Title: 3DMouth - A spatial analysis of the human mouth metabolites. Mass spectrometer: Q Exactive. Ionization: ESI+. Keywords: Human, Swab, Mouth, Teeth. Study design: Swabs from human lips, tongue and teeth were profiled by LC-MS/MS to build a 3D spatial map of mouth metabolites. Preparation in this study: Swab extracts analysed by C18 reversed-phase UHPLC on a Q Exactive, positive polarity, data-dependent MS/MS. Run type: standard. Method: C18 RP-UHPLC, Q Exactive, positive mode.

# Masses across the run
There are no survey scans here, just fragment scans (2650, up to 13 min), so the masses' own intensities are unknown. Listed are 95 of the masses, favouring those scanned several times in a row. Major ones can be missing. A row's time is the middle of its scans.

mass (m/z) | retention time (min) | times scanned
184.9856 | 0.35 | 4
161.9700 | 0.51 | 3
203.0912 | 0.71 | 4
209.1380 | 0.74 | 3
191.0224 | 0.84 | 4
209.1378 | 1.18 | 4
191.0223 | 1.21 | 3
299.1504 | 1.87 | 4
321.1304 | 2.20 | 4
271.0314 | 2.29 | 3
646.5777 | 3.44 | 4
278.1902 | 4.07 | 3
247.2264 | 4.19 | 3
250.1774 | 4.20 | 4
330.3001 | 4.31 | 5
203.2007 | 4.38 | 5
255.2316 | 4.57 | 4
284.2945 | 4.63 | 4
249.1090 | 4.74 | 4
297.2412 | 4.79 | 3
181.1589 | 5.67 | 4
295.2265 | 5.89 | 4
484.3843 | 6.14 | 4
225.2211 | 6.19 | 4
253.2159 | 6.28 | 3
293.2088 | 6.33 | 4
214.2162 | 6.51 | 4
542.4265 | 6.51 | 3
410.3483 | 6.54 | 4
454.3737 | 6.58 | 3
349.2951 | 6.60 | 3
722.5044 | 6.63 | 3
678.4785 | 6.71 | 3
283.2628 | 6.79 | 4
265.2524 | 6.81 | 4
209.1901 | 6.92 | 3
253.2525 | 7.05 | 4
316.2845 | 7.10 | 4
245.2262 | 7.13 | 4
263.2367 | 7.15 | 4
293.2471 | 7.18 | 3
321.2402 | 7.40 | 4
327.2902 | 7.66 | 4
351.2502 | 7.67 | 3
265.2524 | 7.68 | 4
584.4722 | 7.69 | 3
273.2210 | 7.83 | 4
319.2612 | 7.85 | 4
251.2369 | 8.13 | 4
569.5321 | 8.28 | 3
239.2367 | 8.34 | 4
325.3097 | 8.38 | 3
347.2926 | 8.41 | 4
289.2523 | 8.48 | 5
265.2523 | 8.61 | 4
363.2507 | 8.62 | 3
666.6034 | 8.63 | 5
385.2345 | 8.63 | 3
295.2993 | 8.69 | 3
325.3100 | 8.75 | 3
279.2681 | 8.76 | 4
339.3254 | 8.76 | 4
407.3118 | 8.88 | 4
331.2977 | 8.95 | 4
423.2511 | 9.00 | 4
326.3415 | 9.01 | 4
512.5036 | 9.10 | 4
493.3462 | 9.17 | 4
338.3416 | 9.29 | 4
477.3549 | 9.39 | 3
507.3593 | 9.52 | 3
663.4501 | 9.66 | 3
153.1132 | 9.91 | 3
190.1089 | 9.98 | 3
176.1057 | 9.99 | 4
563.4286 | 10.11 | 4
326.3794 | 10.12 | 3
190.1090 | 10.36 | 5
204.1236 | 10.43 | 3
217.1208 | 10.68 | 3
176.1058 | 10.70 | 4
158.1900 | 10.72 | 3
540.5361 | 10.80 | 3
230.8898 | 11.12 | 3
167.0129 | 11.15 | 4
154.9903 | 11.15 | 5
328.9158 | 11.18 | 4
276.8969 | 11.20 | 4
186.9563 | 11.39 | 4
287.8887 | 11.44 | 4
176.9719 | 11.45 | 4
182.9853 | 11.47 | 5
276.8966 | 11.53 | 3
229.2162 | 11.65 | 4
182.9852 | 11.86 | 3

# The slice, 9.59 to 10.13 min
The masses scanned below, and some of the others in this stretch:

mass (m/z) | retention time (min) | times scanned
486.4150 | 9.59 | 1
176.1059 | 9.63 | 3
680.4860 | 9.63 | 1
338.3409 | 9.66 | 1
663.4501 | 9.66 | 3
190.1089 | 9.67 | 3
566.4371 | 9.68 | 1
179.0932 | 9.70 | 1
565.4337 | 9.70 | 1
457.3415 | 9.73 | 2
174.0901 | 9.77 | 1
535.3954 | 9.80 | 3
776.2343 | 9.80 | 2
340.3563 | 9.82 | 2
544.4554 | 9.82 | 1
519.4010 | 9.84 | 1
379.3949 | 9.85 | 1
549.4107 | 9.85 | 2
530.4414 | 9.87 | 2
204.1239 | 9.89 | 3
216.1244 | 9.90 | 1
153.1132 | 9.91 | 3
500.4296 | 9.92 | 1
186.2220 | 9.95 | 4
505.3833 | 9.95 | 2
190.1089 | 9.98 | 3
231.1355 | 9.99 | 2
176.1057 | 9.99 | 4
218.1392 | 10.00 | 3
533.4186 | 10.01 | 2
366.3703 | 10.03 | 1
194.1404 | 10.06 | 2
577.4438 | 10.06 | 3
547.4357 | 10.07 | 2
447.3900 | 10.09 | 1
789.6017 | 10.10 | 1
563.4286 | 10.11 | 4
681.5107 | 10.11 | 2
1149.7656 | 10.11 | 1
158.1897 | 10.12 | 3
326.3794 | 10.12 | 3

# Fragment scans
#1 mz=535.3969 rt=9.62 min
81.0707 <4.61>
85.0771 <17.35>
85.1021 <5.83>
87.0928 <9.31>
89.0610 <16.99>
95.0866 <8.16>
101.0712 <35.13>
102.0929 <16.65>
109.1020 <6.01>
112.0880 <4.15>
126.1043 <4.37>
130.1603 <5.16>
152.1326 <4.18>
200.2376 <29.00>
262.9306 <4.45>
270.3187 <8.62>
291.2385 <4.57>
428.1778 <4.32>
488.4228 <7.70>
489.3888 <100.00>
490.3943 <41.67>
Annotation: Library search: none. Formula: undetermined. By mass alone: 109.1020 C8H13+, 101.0712 C4H9N2O+.

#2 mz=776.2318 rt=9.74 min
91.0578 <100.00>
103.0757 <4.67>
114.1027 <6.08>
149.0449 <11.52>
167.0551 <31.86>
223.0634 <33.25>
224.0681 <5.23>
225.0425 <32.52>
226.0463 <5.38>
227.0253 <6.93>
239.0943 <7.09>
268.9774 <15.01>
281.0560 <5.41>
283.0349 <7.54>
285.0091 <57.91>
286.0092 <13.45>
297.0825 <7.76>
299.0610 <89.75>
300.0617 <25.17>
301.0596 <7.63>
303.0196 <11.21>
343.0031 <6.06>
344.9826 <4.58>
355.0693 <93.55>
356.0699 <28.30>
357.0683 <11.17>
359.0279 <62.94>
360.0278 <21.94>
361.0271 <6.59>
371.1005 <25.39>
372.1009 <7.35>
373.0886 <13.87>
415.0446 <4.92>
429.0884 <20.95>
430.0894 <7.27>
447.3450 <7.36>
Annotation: Reads as siloxane background ion.

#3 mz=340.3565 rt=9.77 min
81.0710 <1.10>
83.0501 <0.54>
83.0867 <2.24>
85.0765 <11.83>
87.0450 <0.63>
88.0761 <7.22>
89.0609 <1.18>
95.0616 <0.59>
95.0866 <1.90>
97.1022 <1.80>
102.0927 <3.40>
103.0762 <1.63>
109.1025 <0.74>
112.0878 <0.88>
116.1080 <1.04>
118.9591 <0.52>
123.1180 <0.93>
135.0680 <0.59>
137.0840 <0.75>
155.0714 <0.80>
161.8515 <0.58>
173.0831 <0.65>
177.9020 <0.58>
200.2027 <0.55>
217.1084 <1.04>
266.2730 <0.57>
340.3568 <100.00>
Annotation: Tentative composition C22H46NO+.

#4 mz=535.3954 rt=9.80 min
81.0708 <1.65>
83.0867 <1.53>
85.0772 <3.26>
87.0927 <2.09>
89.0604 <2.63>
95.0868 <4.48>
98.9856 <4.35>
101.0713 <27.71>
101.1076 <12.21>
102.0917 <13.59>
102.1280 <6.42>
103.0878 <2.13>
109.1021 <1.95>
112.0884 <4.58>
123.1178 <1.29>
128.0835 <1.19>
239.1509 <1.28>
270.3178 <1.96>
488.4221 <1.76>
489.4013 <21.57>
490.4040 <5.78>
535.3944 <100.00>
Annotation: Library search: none. Formula candidates: C27H55N2O8+, score 0.09. By mass alone: 102.1280 C6H16N+, 102.0917 C5H12NO+, 101.1076 C5H13N2+, 101.0713 C4H9N2O+, 89.0604 C4H9O2+.

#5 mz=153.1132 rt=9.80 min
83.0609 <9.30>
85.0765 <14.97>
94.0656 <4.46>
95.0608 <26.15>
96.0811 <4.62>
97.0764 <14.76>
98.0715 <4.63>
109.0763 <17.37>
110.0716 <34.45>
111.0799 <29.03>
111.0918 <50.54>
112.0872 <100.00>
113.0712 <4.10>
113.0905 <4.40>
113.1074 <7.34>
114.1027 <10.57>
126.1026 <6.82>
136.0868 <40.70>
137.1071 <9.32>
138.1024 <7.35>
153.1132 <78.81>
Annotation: Composition C7H13N4+; not identified further.
Peaks: 153.1132 C7H13N4+ (precursor); 136.0868 C7H10N3+ (loss of NH3); 126.1026 C6H12N3+ (loss of HCN); 114.1027 C5H12N3+ (loss of C2HN); 113.1074 C6H13N2+ (loss of CN2); 112.0872 C5H10N3+ (loss of C2H3N); 111.0918 C6H11N2+ (loss of CH2N2); 110.0716 C5H8N3+ (loss of C2H5N); 109.0763 C6H9N2+ (loss of CH4N2); 98.0715 C4H8N3+ (loss of C3H5N); 97.0764 C5H9N2+ (loss of C2H4N2); 96.0811 C6H10N+ (loss of CH3N3); 95.0608 C5H7N2+ (loss of C2H6N2); 94.0656 C6H8N+ (loss of CH5N3); 85.0765 C4H9N2+ (loss of C3H4N2); 83.0609 C4H7N2+ (loss of C3H6N2)

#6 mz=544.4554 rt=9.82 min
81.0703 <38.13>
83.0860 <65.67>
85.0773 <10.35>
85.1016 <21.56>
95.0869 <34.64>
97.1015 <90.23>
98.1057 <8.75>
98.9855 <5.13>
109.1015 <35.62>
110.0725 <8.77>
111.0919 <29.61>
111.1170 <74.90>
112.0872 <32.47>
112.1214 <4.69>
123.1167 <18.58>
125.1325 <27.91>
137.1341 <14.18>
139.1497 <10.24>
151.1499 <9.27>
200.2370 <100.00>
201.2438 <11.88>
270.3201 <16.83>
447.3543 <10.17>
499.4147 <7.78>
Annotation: Tentative composition C31H62NO6+.
Peaks: 200.2370 C13H30N+; 125.1325 C9H17+; 111.1170 C8H15+; 109.1015 C8H13+; 97.1015 C7H13+; 85.1016 C6H13+; 83.0860 C6H11+; 81.0703 C6H9+

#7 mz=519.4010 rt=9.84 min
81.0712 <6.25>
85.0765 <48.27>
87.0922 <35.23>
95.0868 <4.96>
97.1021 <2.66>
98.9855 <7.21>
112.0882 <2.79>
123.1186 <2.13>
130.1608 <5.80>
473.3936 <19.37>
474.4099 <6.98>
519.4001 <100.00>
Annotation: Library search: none. Formula: undetermined. By mass alone: 87.0922 C4H11N2+, 85.0765 C4H9N2+.

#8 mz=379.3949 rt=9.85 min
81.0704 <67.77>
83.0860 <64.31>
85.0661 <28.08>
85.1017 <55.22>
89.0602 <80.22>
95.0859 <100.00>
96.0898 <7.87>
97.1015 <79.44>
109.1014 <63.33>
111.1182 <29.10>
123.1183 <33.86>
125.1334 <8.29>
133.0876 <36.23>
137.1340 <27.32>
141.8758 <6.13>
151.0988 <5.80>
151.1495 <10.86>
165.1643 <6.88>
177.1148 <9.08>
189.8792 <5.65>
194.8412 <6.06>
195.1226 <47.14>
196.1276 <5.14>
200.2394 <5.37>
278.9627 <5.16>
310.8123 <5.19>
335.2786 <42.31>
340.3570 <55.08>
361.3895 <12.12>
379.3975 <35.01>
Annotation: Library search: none. Formula: undetermined. By mass alone: 165.1643 C12H21+, 109.1014 C8H13+, 97.1015 C7H13+, 95.0859 C7H11+, 89.0602 C4H9O2+, 85.1017 C6H13+, 83.0860 C6H11+, 81.0704 C6H9+. Often a marker: 89.0602 (polyethylene glycol unit); isomers are possible.

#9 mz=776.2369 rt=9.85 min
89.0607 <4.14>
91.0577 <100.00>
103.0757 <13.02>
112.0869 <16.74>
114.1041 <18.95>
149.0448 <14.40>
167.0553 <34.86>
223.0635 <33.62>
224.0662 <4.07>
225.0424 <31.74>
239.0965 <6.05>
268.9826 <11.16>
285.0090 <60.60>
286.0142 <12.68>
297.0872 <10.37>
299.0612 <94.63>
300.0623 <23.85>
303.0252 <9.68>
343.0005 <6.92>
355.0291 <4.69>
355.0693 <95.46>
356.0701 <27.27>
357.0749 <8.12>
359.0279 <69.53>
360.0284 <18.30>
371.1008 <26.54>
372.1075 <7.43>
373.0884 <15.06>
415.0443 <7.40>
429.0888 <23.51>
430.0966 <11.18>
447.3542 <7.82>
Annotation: Reads as siloxane background ion.

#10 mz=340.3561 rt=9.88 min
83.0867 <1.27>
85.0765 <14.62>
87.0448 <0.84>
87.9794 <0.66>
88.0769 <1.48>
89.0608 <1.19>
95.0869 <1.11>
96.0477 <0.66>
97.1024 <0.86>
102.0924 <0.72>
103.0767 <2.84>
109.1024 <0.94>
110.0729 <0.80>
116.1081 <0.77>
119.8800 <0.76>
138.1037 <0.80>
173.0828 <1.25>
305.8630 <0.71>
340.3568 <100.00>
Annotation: Tentative composition C22H46NO+.

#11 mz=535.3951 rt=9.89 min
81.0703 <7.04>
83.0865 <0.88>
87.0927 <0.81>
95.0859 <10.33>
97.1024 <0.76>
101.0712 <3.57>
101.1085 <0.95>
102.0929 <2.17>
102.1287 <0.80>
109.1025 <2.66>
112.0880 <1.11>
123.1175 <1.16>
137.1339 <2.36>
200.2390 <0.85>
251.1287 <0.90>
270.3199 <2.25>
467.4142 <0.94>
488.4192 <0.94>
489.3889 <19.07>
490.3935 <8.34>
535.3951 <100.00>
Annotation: Tentative composition C30H56NaO6+. This ion alone may not settle the call.

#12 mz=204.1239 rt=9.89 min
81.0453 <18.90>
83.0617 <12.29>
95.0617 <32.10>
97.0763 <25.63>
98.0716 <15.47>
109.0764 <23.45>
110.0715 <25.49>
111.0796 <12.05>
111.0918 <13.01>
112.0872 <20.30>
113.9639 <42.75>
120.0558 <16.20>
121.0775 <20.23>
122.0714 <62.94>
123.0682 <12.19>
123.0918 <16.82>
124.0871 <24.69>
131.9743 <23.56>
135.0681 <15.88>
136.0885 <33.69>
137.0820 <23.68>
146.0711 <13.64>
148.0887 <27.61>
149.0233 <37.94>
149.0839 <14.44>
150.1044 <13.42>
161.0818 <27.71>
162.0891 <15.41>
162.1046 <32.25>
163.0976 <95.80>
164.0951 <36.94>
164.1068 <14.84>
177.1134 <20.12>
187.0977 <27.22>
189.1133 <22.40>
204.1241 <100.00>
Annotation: Tentative composition C10H14N5+.
Peaks: 204.1241 C10H14N5+ (precursor); 187.0977 C10H11N4+ (loss of NH3); 164.1068 C8H12N4+•; 163.0976 C8H11N4+ (loss of C2H3N); 161.0818 C8H9N4+ (loss of C2H5N); 146.0711 C8H8N3+ (loss of C2H6N2); 137.0820 C6H9N4+ (loss of C4H5N); 124.0871 C6H10N3+ (loss of C4H4N2); 123.0918 C7H11N2+ (loss of C3H3N3); 122.0714 C6H8N3+ (loss of C4H6N2); 120.0558 C6H6N3+ (loss of C4H8N2); 112.0872 C5H10N3+ (loss of C5H4N2); 111.0918 C6H11N2+ (loss of C4H3N3); 110.0715 C5H8N3+ (loss of C5H6N2); 109.0764 C6H9N2+ (loss of C4H5N3); 98.0716 C4H8N3+; 97.0763 C5H9N2+; 81.0453 C4H5N2+

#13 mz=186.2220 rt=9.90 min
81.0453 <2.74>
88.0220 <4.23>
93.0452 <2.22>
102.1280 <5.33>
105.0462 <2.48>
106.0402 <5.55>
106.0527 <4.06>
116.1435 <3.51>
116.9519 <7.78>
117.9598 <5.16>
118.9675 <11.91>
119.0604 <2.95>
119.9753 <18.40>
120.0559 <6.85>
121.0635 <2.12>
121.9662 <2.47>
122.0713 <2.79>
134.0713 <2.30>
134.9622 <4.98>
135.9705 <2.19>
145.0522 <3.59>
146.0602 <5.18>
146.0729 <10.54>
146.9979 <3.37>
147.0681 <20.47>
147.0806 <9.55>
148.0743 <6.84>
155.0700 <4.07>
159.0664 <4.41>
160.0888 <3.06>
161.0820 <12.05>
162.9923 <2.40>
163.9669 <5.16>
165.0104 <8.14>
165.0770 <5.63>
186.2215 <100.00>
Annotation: Tentative composition C12H28N+. Possibly formed in the source.

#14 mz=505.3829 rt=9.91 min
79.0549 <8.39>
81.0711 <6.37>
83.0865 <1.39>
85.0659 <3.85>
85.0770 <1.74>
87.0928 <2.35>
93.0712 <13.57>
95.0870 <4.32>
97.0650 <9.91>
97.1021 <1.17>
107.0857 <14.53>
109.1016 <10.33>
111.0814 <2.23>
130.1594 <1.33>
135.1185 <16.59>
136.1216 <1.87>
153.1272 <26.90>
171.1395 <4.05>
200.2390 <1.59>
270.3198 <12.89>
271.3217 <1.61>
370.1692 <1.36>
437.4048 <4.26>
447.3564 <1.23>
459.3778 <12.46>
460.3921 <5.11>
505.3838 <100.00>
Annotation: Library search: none. Formula: undetermined. Precursor loses CH2O2 to 459.3778. By mass alone: 109.1016 C8H13+, 107.0857 C8H11+, 97.0650 C6H9O+, 79.0549 C6H7+.

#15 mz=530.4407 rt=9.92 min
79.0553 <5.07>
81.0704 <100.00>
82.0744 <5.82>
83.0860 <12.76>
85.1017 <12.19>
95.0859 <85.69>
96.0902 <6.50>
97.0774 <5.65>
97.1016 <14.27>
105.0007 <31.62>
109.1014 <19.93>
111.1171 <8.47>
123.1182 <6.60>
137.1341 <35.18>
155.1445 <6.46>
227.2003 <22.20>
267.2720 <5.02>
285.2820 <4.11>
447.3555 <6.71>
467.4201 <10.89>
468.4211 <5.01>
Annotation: Likely formula C30H56O6 ([M+NH4]+, ion C30H60NO6+).
Peaks: 227.2003 C14H27O2+; 111.1171 C8H15+; 109.1014 C8H13+; 97.1016 C7H13+; 95.0859 C7H11+; 85.1017 C6H13+; 83.0860 C6H11+; 81.0704 C6H9+; 79.0553 C6H7+

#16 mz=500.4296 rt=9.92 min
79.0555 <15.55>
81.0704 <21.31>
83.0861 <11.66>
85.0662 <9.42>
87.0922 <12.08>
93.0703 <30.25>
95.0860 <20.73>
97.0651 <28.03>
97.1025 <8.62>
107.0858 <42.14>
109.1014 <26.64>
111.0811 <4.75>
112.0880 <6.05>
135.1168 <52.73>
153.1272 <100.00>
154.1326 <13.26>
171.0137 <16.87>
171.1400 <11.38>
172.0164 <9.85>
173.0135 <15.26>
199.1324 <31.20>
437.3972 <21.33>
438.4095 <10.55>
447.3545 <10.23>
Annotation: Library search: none. Formula candidates: C29H58NO5+, score 0.52. Assuming C29H58NO5+: fragment formulas: 199.1324 C11H19O3+, 153.1272 C10H17O+, 135.1168 C10H15+, 111.0811 C7H11O+, 109.1014 C8H13+, 107.0858 C8H11+, 97.0651 C6H9O+, 95.0860 C7H11+, 93.0703 C7H9+, 83.0861 C6H11+, 81.0704 C6H9+.

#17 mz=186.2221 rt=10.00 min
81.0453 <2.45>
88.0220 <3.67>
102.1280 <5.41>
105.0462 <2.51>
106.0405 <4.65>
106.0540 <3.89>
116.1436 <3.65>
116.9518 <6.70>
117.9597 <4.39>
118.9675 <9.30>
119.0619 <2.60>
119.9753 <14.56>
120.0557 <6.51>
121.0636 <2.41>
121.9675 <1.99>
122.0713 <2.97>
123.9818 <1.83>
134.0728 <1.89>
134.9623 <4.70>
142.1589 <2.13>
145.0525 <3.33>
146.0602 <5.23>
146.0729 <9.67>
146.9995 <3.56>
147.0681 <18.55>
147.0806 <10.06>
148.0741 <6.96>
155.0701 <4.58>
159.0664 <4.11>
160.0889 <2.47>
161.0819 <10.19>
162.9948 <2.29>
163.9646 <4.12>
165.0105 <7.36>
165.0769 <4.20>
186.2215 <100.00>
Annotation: Tentative composition C12H28N+. Possibly formed in the source.

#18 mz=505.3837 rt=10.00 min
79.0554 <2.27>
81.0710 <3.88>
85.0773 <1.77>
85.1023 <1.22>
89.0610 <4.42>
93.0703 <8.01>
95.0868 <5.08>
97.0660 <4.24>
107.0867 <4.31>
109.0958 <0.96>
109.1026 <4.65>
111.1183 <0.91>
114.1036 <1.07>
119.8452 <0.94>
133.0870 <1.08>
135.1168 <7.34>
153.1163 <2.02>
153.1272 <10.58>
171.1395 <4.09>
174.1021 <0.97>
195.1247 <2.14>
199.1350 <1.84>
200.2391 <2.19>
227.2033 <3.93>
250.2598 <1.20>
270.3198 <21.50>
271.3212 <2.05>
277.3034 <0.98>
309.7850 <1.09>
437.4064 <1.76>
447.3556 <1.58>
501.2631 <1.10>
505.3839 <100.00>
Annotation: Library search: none. Formula: undetermined. By mass alone: 135.1168 C10H15+, 93.0703 C7H9+.

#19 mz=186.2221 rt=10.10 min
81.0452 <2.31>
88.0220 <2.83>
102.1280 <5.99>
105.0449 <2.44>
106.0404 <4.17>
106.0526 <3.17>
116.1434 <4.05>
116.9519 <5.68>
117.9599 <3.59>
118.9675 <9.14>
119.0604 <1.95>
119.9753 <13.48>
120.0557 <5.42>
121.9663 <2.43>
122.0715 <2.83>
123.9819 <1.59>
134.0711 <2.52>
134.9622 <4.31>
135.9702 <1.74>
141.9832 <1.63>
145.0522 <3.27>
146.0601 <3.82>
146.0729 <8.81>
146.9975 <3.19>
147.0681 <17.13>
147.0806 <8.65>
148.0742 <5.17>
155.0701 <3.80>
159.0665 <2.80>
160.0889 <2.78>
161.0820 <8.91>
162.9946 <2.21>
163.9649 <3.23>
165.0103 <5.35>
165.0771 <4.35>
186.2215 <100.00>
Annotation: Tentative composition C12H28N+.

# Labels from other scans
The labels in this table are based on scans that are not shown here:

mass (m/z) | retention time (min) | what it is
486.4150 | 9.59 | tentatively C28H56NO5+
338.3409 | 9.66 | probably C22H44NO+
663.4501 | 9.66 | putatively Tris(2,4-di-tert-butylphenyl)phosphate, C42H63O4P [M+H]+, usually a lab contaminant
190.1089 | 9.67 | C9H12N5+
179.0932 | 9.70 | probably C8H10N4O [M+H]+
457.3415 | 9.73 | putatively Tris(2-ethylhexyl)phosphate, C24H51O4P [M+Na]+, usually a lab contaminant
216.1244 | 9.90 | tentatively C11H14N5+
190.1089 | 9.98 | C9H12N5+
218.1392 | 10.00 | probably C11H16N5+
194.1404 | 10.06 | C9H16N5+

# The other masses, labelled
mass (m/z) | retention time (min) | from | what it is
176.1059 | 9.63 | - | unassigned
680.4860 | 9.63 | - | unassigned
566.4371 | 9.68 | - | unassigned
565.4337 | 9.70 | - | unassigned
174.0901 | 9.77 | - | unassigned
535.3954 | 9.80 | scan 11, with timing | probably [M+Na]+ of the molecule that gives 530.4414 (C30H56O6)
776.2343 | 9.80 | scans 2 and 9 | probably a siloxane background ion
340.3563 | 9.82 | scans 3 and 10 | tentatively C22H46NO+
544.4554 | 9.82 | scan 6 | tentatively C31H62NO6+
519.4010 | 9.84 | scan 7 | unassigned
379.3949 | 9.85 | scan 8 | unassigned
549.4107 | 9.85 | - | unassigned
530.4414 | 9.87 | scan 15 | probably C30H56O6 [M+NH4]+
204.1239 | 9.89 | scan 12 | tentatively C10H14N5+
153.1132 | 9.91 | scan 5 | C7H13N4+
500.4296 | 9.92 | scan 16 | unassigned
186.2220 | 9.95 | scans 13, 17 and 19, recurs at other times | tentatively C12H28N+ (perhaps background, or a peak's tail)
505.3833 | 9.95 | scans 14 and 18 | unassigned
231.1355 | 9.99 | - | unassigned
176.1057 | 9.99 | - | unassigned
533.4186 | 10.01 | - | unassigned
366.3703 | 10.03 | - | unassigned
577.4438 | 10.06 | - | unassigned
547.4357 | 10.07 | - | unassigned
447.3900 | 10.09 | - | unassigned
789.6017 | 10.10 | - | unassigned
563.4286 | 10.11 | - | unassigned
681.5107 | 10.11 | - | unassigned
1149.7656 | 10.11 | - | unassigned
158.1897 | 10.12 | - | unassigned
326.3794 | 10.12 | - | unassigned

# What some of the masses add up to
- At 9.87 min, 2 masses probably come from one molecule, C30H56O6: 530.4414 [M+NH4]+ and 535.3954 [M+Na]+.